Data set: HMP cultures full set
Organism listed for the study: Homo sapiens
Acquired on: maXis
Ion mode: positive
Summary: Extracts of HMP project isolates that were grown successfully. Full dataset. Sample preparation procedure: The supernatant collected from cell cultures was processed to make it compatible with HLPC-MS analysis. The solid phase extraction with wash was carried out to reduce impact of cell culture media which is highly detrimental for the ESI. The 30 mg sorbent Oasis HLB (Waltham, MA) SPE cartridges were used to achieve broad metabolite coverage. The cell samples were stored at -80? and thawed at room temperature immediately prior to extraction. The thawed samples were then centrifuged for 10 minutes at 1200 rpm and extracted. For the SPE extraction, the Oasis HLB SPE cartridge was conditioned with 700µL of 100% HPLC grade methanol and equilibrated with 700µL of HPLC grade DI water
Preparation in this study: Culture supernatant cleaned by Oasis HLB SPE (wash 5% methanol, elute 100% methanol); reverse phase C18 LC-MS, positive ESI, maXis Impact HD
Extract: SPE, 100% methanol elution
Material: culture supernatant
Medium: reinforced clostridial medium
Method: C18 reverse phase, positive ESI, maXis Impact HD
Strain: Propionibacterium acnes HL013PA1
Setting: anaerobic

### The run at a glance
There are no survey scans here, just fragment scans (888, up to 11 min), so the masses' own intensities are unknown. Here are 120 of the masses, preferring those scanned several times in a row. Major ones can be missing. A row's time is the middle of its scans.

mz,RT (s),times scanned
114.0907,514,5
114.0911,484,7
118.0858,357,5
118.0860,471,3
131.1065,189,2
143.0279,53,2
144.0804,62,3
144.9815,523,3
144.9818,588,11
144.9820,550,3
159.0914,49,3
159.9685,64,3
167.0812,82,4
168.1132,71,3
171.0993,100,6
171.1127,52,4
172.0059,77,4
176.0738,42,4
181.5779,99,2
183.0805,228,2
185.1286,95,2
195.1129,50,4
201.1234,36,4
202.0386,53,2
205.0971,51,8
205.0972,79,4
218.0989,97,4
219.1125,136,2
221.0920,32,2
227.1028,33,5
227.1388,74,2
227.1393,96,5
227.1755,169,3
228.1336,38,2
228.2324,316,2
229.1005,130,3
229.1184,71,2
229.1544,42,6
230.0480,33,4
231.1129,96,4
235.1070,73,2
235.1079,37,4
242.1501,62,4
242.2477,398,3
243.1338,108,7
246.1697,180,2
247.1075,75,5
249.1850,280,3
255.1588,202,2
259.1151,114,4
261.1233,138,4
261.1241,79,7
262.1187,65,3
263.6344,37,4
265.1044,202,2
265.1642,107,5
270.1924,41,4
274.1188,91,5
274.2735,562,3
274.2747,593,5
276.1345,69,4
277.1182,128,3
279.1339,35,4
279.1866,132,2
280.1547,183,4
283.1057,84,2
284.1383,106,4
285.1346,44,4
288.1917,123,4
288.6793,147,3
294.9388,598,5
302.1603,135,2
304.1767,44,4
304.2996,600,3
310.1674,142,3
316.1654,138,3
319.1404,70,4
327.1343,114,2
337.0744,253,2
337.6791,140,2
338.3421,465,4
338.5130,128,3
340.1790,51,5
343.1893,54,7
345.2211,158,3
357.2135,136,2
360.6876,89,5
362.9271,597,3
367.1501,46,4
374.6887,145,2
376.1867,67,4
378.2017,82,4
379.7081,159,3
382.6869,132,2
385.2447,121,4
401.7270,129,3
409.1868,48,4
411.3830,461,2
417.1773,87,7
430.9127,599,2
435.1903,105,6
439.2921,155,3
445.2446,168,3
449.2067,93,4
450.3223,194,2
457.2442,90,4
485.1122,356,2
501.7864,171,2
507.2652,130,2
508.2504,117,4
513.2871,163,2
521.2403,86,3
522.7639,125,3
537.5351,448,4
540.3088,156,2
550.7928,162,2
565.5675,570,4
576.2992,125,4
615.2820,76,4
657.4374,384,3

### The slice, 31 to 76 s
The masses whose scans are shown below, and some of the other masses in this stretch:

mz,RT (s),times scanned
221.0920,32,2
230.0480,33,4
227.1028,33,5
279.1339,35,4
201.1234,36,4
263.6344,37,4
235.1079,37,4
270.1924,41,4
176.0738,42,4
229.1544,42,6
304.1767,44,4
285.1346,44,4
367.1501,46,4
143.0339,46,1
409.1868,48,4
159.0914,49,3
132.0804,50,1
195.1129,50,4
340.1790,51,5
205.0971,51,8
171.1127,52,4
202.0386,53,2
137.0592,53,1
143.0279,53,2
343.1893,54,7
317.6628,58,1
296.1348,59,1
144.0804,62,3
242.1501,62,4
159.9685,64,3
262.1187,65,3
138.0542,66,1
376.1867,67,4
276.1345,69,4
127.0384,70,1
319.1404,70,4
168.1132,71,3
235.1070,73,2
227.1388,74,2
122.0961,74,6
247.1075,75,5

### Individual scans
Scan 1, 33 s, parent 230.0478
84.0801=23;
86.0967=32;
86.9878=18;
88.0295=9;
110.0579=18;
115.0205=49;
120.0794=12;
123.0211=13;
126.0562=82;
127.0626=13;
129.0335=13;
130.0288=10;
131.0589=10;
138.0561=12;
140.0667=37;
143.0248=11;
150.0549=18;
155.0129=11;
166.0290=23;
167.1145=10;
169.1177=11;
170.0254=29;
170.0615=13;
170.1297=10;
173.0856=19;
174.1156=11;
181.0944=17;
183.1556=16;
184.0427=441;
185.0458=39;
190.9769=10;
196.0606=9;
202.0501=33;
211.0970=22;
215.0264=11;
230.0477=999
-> Ion C9H12NO4S+, likely [M+H]+ of C9H11NO4S; structure open. A better scan would help confirm this.
Candidates for C9H11NO4S [M+H]+, with the chance of each:
CC1=C(C)C(=O)N(C(CS)C(=O)O)C1=O (in silico): 0.06
CC1=C(O)C(=O)C2(C)SCC(C(=O)O)N12: 0.04
something else: 0.90
Peak formulas, by exact mass:
84.0801 C5H10N+ (loss of C4H2O4S)
115.0205 C5H7OS+ (loss of C4H5NO3)
150.0549 C8H8NO2+ (loss of CH4O2S)
170.0254 C7H8NO2S+ (loss of C2H4O2)
184.0427 C8H10NO2S+ (loss of CH2O2)
230.0477 C9H12NO4S+ (precursor)

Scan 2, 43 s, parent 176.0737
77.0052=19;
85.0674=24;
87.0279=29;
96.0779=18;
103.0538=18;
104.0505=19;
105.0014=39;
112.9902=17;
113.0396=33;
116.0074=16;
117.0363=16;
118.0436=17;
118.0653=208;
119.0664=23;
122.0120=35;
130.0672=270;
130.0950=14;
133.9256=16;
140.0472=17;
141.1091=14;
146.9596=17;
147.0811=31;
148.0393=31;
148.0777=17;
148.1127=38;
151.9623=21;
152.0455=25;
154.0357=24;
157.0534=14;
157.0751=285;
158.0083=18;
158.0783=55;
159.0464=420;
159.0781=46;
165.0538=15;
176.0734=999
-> Tentative composition C7H14NO2S+.
Candidates for C7H13NO2S [M+H]+, with the chance of each:
2-propyl-1,3-thiazolidine-4-carboxylic acid, CCCC1NC(C(=O)O)CS1: 0.08
2-amino-3-but-3-enylsulfanylpropanoic acid, C=CCCSCC(N)C(=O)O: 0.04
something else: 0.88
Peak formulas, by exact mass:
77.0052 C2H5OS+ (loss of C5H9NO)
105.0014 C3H5O2S+ (loss of C4H9N)
130.0672 C6H12NS+ (loss of CH2O2)
148.0777 C6H14NOS+ (loss of CO)
159.0464 C7H11O2S+ (loss of NH3)
176.0734 C7H14NO2S+ (precursor)

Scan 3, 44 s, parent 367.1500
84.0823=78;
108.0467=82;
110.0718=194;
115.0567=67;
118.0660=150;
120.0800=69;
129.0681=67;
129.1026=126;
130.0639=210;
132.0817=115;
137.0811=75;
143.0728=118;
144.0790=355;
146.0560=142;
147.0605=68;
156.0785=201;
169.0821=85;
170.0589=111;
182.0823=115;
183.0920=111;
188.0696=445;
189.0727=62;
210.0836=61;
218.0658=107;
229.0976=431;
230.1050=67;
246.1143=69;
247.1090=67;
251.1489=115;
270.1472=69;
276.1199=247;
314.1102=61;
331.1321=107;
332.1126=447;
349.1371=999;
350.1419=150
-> Likely 1-beta-D-Glucopyranosyl-L-tryptophan, NC(Cc1cn(C2OC(CO)C(O)C(O)C2O)c2ccccc12)C(=O)O or a close isomer (C17H22N2O7, [M+H]+).
Peak formulas, by exact mass:
118.0660 C8H8N+
120.0800 C8H10N+
129.1026 C6H13N2O+
130.0639 C9H8N+
137.0811 C5H13O4+
143.0728 C10H9N+•
169.0821 C4H13N2O5+ (loss of C13H10O2)
170.0589 C11H8NO+ (loss of C6H15NO6)
182.0823 C12H10N2+•
183.0920 C12H11N2+ (loss of C5H12O7)
188.0696 C11H10NO2+ (loss of C6H13NO5)
218.0658 C8H12NO6+ (loss of C9H11NO)
229.0976 C13H13N2O2+ (loss of C4H10O5)
332.1126 C17H18NO6+ (loss of H2O + NH3)
349.1371 C17H21N2O6+ (loss of H2O)

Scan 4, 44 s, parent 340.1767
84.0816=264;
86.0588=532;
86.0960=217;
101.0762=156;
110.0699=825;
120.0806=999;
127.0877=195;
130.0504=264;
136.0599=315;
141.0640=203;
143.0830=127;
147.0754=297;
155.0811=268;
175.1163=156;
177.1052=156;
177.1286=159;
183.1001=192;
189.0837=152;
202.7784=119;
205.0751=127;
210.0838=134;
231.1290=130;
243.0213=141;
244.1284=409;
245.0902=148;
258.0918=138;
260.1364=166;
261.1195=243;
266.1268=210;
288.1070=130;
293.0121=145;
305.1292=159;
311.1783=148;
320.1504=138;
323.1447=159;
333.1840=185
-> Tentatively Alogliptin, Cn1c(=O)cc(N2CCCC(N)C2)n(Cc2ccccc2C#N)c1=O (C18H21N5O2, [M+H]+). A better scan would help confirm this.
Candidates for C18H21N5O2 [M+H]+, with the chance of each:
Alogliptin, Cn1c(=O)cc(N2CCCC(N)C2)n(Cc2ccccc2C#N)c1=O: 0.55
something else: 0.45
Peak formulas, by exact mass:
84.0816 C5H10N+
86.0960 C5H12N+
110.0699 C5H8N3+
120.0806 C8H10N+
155.0811 C7H11N2O2+ (loss of C11H11N3)
183.1001 C8H13N3O2+•
205.0751 C14H9N2+ (loss of C4H13N3O2)
245.0902 C11H11N5O2+•
261.1195 C12H15N5O2+•
266.1268 C16H16N3O+ (loss of C2H6N2O)

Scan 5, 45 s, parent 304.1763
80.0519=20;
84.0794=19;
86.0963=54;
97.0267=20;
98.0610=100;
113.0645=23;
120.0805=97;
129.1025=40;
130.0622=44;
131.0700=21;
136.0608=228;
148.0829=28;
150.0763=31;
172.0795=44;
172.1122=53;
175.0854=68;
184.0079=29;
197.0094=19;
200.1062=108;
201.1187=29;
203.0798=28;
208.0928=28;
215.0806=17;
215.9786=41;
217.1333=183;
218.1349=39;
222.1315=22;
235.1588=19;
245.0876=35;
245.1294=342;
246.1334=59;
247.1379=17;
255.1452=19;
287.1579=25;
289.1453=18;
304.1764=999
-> Likely N=C(N)NCCCC1NC(=O)C(Cc2ccccc2)NC1=O or a close isomer (C15H21N5O2, [M+H]+).
Peak formulas, by exact mass:
84.0794 C5H10N+
86.0963 C5H12N+
120.0805 C8H10N+ (loss of C7H12N4O2)
129.1025 C6H13N2O+ (loss of C9H9N3O)
136.0608 C5H6N5+ (loss of C10H16O2)
150.0763 C6H8N5+ (loss of C9H14O2)
172.1122 C12H14N+ (loss of C3H8N4O2)
175.0854 C10H11N2O+ (loss of C5H11N3O)
200.1062 C13H14NO+ (loss of C2H8N4O)
215.0806 C12H11N2O2+ (loss of C3H11N3)
217.1333 C13H17N2O+ (loss of C2H5N3O)
245.1294 C14H17N2O2+ (loss of CH5N3)
304.1764 C15H22N5O2+ (precursor)

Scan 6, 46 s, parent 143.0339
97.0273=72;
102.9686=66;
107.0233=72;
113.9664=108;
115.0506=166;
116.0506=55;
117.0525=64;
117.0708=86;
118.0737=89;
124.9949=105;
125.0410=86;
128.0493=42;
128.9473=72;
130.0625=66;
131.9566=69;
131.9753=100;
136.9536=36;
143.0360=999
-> Precursor loses CH2O2 to 97.0273. Formula: undetermined. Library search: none.

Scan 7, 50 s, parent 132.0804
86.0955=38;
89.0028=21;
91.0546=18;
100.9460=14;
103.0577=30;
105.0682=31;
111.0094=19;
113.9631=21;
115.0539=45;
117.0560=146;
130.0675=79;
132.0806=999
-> Ion formula C9H10N+; adduct and structure open. A better scan would help confirm this.

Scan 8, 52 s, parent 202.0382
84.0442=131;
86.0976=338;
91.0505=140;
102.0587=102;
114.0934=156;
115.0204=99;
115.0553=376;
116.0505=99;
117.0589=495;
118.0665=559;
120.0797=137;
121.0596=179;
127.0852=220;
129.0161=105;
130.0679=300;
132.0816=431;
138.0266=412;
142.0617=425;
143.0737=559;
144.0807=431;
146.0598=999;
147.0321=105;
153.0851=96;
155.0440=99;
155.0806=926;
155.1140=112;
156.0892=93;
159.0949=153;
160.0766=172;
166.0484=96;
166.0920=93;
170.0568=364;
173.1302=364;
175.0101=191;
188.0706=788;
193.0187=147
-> Small ions: 84.0442 C4H6NO+. Formula: undetermined. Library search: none.

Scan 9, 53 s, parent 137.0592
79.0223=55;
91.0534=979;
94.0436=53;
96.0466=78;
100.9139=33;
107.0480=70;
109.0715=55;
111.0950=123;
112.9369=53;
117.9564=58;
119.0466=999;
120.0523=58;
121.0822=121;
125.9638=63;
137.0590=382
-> Ion formula C8H9O2+; adduct and structure open. A better scan would help confirm this.

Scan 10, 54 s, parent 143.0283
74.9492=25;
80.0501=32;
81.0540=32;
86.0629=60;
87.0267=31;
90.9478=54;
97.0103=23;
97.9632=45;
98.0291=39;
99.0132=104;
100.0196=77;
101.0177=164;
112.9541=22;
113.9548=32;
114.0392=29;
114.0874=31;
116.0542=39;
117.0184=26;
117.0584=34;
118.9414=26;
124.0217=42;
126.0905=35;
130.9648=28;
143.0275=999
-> Tentative composition C5H7N2OS+. A better scan would help confirm this.

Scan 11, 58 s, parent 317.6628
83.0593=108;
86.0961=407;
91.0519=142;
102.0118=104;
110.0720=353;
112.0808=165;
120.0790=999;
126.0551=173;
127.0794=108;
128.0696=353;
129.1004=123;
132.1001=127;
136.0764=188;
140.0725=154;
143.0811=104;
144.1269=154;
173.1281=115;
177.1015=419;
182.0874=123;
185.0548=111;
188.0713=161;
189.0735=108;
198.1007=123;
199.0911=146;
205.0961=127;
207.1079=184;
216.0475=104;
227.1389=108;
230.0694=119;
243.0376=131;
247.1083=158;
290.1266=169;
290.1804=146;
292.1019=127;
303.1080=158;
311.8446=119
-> Small ions: 86.0961 C5H12N+. Formula: undetermined. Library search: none.

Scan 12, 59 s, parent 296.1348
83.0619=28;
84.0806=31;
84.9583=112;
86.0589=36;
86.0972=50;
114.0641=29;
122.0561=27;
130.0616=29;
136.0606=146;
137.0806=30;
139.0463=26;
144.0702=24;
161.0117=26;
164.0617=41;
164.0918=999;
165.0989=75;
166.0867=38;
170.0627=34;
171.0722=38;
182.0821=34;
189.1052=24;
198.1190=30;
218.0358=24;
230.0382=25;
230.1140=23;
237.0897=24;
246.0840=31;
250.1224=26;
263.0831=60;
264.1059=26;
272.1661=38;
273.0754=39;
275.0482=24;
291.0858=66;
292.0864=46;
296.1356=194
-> [M+H]+ of C12H17N5O4; a weak lead is n6-ethyladenosine, CCNc1ncnc2c1ncn2C1OC(CO)C(O)C1O or something close to it.
Candidates for C12H17N5O4 [M+H]+, with the chance of each:
n6-ethyladenosine, CCNc1ncnc2c1ncn2C1OC(CO)C(O)C1O: 0.20
N6,N6-Dimethyladenosine, CN(C)c1ncnc2c1ncn2C1OC(CO)C(O)C1O: 0.08
something else: 0.72
Peak formulas, by exact mass:
86.0972 C5H12N+
296.1356 C12H18N5O4+ (precursor)

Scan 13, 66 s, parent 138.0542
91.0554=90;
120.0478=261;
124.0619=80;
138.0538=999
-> Tentative composition C7H8NO2+. A better scan would help confirm this.

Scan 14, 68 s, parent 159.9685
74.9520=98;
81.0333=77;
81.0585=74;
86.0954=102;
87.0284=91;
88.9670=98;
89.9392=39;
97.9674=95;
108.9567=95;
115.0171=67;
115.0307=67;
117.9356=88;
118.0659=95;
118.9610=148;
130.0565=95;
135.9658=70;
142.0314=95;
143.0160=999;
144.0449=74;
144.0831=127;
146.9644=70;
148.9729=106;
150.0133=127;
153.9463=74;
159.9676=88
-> Formula: undetermined. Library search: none.

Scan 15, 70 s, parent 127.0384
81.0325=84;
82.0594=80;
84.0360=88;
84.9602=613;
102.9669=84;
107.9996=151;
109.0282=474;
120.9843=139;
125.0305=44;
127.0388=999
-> Tentative composition C6H7O3+. A better scan would help confirm this.

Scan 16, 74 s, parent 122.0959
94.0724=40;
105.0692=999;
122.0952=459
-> Ion formula C8H12N+; adduct and structure open. A better scan would help confirm this.
Peak formulas, by exact mass:
105.0692 C8H9+ (loss of NH3)
122.0952 C8H12N+ (precursor)

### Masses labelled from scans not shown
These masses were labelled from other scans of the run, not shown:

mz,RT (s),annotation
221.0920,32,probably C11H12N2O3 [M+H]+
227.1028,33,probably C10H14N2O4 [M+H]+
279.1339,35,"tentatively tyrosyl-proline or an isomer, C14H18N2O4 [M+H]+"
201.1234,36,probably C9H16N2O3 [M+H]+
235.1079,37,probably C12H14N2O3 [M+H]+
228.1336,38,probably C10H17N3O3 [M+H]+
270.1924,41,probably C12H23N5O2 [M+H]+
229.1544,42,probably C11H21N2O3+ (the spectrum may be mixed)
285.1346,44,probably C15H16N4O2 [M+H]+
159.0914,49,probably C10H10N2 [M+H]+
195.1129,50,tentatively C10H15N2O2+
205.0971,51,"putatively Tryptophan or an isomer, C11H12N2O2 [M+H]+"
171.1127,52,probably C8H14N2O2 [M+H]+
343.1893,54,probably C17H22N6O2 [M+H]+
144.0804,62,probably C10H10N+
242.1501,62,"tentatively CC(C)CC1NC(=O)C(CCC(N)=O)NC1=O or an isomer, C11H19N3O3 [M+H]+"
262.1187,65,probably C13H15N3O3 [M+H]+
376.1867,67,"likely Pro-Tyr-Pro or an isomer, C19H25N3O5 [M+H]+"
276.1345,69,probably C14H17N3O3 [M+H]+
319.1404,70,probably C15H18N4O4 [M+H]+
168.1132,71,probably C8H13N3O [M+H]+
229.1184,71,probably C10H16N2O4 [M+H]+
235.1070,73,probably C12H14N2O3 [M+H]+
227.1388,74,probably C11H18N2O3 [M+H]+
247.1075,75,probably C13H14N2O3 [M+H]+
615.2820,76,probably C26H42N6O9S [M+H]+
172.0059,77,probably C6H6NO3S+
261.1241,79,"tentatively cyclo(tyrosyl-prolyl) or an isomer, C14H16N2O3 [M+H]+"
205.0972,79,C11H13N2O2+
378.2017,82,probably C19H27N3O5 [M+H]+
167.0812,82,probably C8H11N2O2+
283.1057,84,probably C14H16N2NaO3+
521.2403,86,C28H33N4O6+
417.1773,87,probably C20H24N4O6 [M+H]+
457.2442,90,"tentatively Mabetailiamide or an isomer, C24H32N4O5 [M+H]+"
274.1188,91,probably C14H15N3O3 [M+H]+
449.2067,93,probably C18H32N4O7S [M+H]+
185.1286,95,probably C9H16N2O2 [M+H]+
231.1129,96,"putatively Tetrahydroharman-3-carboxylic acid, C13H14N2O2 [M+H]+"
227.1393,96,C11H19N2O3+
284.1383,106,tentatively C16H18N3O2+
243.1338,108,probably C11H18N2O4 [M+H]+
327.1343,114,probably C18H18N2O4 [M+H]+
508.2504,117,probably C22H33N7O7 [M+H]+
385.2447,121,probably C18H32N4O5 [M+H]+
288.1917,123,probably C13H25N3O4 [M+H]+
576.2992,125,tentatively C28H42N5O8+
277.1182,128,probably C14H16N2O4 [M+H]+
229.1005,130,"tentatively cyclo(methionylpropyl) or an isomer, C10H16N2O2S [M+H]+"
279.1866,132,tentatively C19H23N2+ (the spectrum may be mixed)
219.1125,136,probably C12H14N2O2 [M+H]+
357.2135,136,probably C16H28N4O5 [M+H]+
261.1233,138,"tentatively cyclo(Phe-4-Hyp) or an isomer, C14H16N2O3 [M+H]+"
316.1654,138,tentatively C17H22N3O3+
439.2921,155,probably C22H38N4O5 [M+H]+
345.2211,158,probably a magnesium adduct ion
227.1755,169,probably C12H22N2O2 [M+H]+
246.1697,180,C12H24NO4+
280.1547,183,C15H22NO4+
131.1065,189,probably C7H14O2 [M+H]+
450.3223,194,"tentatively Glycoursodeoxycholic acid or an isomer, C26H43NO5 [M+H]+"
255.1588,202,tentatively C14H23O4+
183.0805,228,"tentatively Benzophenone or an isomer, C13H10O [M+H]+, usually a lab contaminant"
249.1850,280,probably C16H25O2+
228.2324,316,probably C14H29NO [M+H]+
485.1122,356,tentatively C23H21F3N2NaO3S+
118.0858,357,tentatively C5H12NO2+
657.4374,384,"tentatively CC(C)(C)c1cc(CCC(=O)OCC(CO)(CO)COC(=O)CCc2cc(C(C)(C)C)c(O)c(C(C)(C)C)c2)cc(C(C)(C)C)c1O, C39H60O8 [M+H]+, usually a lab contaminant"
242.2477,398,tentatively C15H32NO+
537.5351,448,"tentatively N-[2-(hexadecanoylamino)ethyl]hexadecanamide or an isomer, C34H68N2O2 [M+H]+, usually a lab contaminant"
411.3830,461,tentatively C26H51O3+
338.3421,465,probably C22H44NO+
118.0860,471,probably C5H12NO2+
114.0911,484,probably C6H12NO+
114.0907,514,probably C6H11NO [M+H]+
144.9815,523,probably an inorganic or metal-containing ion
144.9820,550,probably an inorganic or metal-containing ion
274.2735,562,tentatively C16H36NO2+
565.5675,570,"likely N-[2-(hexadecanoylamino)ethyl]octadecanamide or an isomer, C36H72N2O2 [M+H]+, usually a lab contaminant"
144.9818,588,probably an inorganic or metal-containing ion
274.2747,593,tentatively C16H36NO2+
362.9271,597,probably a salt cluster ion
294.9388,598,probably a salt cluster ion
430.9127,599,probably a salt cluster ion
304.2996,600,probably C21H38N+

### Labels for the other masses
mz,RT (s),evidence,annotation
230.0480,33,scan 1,probably C9H11NO4S [M+H]+
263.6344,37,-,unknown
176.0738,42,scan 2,tentatively C7H14NO2S+
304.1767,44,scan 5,"likely N=C(N)NCCCC1NC(=O)C(Cc2ccccc2)NC1=O or an isomer, C15H21N5O2 [M+H]+"
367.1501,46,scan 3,"likely 1-beta-D-Glucopyranosyl-L-tryptophan or an isomer, C17H22N2O7 [M+H]+"
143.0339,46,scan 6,unknown
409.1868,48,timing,probably [2M+H]+ of the molecule that gives 205.0971 (putatively Tryptophan or an isomer)
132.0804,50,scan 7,probably C9H10N+
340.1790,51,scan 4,"tentatively Alogliptin, C18H21N5O2 [M+H]+"
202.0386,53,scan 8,unknown
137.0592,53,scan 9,probably C8H9O2+
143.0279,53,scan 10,tentatively C5H7N2OS+
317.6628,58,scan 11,unknown
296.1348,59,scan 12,"tentatively n6-ethyladenosine or an isomer, C12H17N5O4 [M+H]+"
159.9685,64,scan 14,unknown
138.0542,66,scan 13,tentatively C7H8NO2+
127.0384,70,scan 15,tentatively C6H7O3+
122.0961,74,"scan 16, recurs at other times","probably C8H12N+ (perhaps background, or a peak's tail)"
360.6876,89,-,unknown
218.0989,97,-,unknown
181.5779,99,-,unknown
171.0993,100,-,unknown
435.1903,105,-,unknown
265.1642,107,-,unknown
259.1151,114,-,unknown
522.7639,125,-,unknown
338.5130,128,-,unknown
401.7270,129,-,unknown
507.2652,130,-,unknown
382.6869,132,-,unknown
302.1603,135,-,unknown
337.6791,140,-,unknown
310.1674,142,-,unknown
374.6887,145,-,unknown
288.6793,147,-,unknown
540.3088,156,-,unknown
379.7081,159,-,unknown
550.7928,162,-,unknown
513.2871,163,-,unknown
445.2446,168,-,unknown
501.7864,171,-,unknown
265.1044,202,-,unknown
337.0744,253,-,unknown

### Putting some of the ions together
- At 51 s, 2 masses probably come from one molecule, putatively Tryptophan or an isomer (C11H12N2O2): 205.0971 [M+H]+ and 409.1868 [2M+H]+.